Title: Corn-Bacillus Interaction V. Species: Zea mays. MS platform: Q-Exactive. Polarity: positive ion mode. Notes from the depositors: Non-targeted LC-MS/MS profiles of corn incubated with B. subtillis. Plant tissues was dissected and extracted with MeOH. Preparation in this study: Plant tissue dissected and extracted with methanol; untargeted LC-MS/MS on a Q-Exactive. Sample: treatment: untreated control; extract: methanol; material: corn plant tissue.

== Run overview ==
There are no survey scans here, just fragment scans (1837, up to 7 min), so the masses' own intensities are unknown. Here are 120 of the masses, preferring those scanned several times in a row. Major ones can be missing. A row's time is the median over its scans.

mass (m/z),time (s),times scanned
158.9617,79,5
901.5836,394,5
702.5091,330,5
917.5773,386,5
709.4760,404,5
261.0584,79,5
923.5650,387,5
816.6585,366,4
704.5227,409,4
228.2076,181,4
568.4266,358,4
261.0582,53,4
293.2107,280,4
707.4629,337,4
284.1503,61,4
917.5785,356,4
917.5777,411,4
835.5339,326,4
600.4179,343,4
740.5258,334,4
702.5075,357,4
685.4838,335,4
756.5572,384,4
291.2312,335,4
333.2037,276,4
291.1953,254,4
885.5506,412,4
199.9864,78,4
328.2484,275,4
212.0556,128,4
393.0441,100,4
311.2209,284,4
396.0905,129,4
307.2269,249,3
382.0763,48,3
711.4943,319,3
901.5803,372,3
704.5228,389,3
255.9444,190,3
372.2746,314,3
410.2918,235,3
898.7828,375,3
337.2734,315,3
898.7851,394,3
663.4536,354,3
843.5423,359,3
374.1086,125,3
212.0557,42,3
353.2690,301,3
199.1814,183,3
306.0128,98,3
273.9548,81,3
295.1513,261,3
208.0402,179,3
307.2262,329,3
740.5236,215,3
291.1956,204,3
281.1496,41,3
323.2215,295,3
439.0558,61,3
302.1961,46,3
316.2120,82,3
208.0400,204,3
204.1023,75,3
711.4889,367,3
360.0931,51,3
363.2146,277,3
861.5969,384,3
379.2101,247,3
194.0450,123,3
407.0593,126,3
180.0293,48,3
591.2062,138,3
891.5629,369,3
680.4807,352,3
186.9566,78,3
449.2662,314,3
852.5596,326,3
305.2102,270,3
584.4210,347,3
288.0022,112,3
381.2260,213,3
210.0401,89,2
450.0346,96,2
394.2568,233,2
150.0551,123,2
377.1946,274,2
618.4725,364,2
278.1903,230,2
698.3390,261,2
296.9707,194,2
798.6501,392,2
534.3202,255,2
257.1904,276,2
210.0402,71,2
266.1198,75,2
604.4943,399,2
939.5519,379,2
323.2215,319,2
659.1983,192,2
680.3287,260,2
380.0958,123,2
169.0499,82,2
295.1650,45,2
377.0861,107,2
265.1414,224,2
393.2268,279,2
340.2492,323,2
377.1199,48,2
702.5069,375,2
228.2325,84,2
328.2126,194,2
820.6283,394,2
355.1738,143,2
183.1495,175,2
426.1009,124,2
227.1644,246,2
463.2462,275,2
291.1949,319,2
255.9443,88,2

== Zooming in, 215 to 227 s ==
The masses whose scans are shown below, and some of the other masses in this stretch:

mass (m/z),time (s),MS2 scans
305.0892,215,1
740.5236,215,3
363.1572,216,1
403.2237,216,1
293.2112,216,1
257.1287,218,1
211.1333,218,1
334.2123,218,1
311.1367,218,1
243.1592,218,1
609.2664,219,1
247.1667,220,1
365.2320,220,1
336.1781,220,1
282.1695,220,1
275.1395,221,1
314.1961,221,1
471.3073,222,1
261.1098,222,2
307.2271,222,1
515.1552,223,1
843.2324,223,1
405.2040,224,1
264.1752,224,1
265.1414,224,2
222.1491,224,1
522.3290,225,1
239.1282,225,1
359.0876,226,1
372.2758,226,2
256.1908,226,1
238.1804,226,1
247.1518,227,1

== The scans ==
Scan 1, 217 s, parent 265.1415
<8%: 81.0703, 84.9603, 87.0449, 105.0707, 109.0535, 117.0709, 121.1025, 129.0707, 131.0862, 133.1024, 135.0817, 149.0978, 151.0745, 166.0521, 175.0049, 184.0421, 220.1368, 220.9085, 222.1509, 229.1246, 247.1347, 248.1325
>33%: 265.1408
By mass alone: 87.0449 C4H7O2+, 81.0703 C6H9+.

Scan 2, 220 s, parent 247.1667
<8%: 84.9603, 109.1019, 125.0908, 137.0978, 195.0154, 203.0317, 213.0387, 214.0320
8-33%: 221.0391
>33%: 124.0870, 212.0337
Best ion formula, uncertain: C12H19N6+. A better scan would help confirm this.
Peak formulas, by exact mass:
124.0870 C6H10N3+

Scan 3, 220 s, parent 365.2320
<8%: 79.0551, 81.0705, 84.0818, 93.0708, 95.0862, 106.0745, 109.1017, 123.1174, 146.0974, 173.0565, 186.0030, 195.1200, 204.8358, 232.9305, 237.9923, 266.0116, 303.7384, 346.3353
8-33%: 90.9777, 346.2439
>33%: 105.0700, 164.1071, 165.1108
By mass alone: 109.1017 C8H13+, 105.0700 C8H9+, 81.0705 C6H9+.

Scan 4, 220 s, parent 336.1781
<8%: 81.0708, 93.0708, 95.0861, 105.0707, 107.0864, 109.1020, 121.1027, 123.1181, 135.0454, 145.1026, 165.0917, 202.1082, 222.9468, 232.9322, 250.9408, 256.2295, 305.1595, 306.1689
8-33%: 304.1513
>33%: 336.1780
Best ion formula, uncertain: C16H27NNaO5+.
Peak formulas, by exact mass:
95.0861 C7H11+
105.0707 C8H9+
107.0864 C8H11+
304.1513 C15H23NNaO4+ loss of CH4O
305.1595 C15H24NNaO4+•
336.1780 C16H27NNaO5+ precursor

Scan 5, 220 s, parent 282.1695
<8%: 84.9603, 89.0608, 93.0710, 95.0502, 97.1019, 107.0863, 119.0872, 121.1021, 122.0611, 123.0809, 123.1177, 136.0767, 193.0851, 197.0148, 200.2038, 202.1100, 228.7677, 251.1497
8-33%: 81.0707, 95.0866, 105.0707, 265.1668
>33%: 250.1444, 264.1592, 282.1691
The ion is C15H24NO4+.
Peak formulas, by exact mass:
81.0707 C6H9+
93.0710 C7H9+
95.0866 C7H11+
105.0707 C8H9+
107.0863 C8H11+
121.1021 C9H13+
122.0611 C7H8NO+
123.1177 C9H15+
136.0767 C8H10NO+
250.1444 C14H20NO3+ loss of CH4O
264.1592 C15H22NO3+ loss of H2O
265.1668 C15H23NO3+•
282.1691 C15H24NO4+ precursor

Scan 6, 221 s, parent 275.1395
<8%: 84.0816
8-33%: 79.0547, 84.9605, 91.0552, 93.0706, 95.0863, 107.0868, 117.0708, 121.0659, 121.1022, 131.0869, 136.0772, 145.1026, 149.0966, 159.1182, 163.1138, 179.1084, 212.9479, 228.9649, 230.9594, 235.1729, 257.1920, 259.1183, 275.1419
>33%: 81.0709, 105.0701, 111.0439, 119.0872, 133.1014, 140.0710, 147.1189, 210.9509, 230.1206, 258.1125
The ion is C15H19N2O3+.
Peak formulas, by exact mass:
79.0547 C6H7+
81.0709 C6H9+
84.0816 C5H10N+
91.0552 C7H7+
93.0706 C7H9+
95.0863 C7H11+
105.0701 C8H9+
111.0439 C6H7O2+
117.0708 C9H9+
121.0659 C8H9O+
121.1022 C9H13+
133.1014 C10H13+
140.0710 C7H10NO2+
149.0966 C10H13O+
258.1125 C15H16NO3+ loss of NH3
275.1419 C15H19N2O3+ precursor

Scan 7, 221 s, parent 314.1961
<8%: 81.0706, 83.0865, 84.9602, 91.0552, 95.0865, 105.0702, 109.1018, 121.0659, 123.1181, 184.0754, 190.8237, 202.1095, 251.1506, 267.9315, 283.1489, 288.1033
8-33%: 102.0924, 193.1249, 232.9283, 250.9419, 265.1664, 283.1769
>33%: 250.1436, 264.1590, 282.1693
Best ion formula, uncertain: C16H28NO5+.
Peak formulas, by exact mass:
81.0706 C6H9+
102.0924 C5H12NO+
105.0702 C8H9+
121.0659 C8H9O+
250.1436 C14H20NO3+
264.1590 C15H22NO3+
265.1664 C15H23NO3+•
282.1693 C15H24NO4+ loss of CH4O
283.1769 C15H25NO4+•

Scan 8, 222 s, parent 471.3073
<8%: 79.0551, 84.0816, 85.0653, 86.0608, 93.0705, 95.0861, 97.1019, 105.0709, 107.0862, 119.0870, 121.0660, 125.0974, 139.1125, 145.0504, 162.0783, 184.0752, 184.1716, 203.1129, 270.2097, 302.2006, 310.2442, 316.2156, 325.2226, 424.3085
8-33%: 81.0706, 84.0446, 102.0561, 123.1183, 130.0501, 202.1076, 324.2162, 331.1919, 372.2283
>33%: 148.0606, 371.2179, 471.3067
Best ion formula, uncertain: C24H43N2O7+. A better scan would help confirm this.
Peak formulas, by exact mass:
81.0706 C6H9+
84.0446 C4H6NO+
93.0705 C7H9+
95.0861 C7H11+
102.0561 C4H8NO2+
105.0709 C8H9+
107.0862 C8H11+
130.0501 C5H8NO3+
139.1125 C9H15O+
145.0504 C6H9O4+
148.0606 C5H10NO4+
162.0783 C9H10N2O+•
184.0752 C12H10NO+
202.1076 C9H16NO4+
324.2162 C18H30NO4+
325.2226 C15H33O7+
371.2179 C18H31N2O6+
471.3067 C24H43N2O7+ precursor

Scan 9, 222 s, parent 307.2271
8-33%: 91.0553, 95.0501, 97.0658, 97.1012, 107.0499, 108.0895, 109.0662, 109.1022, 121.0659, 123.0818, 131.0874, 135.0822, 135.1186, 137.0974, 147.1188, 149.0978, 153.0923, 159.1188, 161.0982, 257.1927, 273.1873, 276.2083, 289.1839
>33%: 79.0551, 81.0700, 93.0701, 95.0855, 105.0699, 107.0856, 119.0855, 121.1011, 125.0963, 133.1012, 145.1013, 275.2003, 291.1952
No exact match. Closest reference: FA 18:3;O2 ([M+H-H2O]+ 293.2111), shifted by +14.0157 (+CH2). Ion formula C19H31O3+. The scaffold is a hypothesis.
Peak formulas, by exact mass:
79.0551 C6H7+
81.0700 C6H9+
91.0553 C7H7+
93.0701 C7H9+
95.0501 C6H7O+
95.0855 C7H11+
97.0658 C6H9O+
97.1012 C7H13+
105.0699 C8H9+
107.0499 C7H7O+
107.0856 C8H11+
109.1022 C8H13+
119.0855 C9H11+
121.0659 C8H9O+
121.1011 C9H13+
125.0963 C8H13O+
133.1012 C10H13+
145.1013 C11H13+
275.2003 C18H27O2+ loss of CH4O

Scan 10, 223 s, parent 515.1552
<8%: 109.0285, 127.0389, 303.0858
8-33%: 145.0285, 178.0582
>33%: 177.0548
Likely formula C26H26O11 ([M+H]+, ion C26H27O11+).
Peak formulas, by exact mass:
109.0285 C6H5O2+
145.0285 C9H5O2+
177.0548 C10H9O3+
303.0858 C16H15O6+
Ranked candidates for C26H28O12 [M+H-H2O]+:
COc1cc(C=CC(=O)OC2C(O)C(O)C(O)C(OC(=O)C=Cc3ccc(O)c(OC)c3)C2O)ccc1O 0.09
COc1cc(C=CC(=O)OC2C(O)C(O)C(OC(=O)C=Cc3ccc(O)c(OC)c3)C(O)C2O)ccc1O 0.06
not listed 0.85

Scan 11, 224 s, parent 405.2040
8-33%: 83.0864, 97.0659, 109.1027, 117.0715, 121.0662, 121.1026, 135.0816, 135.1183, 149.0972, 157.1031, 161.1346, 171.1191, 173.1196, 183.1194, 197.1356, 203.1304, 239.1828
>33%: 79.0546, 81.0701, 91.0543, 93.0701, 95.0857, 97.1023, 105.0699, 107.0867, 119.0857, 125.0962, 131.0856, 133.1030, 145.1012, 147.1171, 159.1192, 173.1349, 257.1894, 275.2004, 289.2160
By mass alone: 149.0972 C10H13O+, 147.1171 C11H15+, 145.1012 C11H13+, 131.0856 C10H11+, 119.0857 C9H11+, 105.0699 C8H9+, 97.1023 C7H13+, 97.0659 C6H9O+, 95.0857 C7H11+, 93.0701 C7H9+, 91.0543 C7H7+, 83.0864 C6H11+, 81.0701 C6H9+, 79.0546 C6H7+. Often a marker: 91.0543 (benzyl or tropylium); isomers are possible.

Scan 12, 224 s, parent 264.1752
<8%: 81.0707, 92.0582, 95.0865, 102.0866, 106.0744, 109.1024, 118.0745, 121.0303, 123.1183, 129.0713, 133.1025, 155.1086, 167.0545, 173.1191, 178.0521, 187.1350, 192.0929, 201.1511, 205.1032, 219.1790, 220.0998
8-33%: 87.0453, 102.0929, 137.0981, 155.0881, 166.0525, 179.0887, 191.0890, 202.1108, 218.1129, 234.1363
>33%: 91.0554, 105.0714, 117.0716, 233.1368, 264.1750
Best ion formula, uncertain: C19H22N+. A better scan would help confirm this. Much of the strong signal is not assigned to this ion.

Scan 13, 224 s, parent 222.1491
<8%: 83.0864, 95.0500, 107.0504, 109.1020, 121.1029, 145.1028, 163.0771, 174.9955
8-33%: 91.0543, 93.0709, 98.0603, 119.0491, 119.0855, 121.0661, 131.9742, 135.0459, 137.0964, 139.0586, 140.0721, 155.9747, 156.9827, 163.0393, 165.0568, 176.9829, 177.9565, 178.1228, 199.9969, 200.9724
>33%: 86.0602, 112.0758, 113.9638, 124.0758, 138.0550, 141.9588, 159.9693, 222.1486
Best ion formula, uncertain: C13H20NO2+.
Peak formulas, by exact mass:
83.0864 C6H11+
86.0602 C4H8NO+
91.0543 C7H7+
93.0709 C7H9+
95.0500 C6H7O+
98.0603 C5H8NO+
109.1020 C8H13+
112.0758 C6H10NO+
119.0491 C8H7O+
119.0855 C9H11+
124.0758 C7H10NO+ loss of C6H10O
137.0964 C9H13O+ loss of C4H7NO
138.0550 C7H8NO2+ loss of C6H12
178.1228 C11H16NO+ loss of C2H4O
222.1486 C13H20NO2+ precursor

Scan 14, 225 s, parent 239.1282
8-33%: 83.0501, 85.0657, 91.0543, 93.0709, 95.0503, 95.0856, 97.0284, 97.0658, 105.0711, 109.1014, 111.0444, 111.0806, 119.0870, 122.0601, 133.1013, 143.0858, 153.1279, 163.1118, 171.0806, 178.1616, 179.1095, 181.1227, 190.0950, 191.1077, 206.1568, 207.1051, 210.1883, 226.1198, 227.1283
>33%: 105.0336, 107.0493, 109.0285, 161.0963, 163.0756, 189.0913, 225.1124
The ion is C13H19O4+. A better scan would help confirm this.
Peak formulas, by exact mass:
83.0501 C5H7O+
85.0657 C5H9O+
91.0543 C7H7+
93.0709 C7H9+
95.0503 C6H7O+
95.0856 C7H11+
97.0284 C5H5O2+
97.0658 C6H9O+
105.0336 C7H5O+
107.0493 C7H7O+
109.0285 C6H5O2+
109.1014 C8H13+
111.0444 C6H7O2+
111.0806 C7H11O+
133.1013 C10H13+
143.0858 C11H11+
153.1279 C10H17O+ loss of C3H2O3
161.0963 C11H13O+ loss of C2H6O3
163.0756 C10H11O2+ loss of C3H8O2
163.1118 C11H15O+ loss of C2H4O3
171.0806 C12H11O+
181.1227 C11H17O2+ loss of C2H2O2
189.0913 C12H13O2+
191.1077 C12H15O2+ loss of CH4O2
225.1124 C12H17O4+ loss of CH2
226.1198 C12H18O4+•

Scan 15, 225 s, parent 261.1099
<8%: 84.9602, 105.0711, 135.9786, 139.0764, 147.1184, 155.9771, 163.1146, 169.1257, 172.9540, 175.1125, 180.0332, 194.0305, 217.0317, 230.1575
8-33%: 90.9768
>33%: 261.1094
Best ion formula, uncertain: C13H18NaO4+. Another ion of the same compound would help confirm this.

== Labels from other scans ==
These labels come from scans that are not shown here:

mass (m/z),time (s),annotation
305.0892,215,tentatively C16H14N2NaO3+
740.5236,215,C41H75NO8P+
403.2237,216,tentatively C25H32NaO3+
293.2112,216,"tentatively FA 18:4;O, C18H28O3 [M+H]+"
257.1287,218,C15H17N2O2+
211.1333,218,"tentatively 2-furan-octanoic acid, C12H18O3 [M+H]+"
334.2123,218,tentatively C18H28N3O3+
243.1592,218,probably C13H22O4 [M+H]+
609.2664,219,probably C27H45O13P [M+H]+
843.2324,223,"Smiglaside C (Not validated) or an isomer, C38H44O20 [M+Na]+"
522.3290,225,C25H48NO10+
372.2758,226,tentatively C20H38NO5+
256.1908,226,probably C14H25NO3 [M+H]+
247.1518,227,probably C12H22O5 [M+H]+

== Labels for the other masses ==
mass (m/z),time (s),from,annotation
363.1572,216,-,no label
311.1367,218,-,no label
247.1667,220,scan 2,tentatively C12H19N6+
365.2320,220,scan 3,no label
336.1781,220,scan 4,tentatively C16H27NNaO5+
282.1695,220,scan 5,C15H24NO4+
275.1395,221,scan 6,C15H19N2O3+
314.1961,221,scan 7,tentatively C16H28NO5+
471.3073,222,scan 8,tentatively C24H43N2O7+
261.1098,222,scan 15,tentatively C13H18NaO4+
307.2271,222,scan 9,C19H31O3+
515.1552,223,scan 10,probably C26H26O11 [M+H]+
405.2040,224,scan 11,no label
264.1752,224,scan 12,tentatively C19H22N+ (the spectrum may be mixed)
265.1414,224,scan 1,no label
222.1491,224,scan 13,tentatively C13H20NO2+
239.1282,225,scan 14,probably C13H19O4+
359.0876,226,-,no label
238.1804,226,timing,probably [M+H-H2O]+ of the molecule that gives 256.1908 (C14H25NO3)

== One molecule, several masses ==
- At 226 s, 2 masses probably come from one molecule, C14H25NO3: 256.1908 [M+H]+ and 238.1804 [M+H-H2O]+.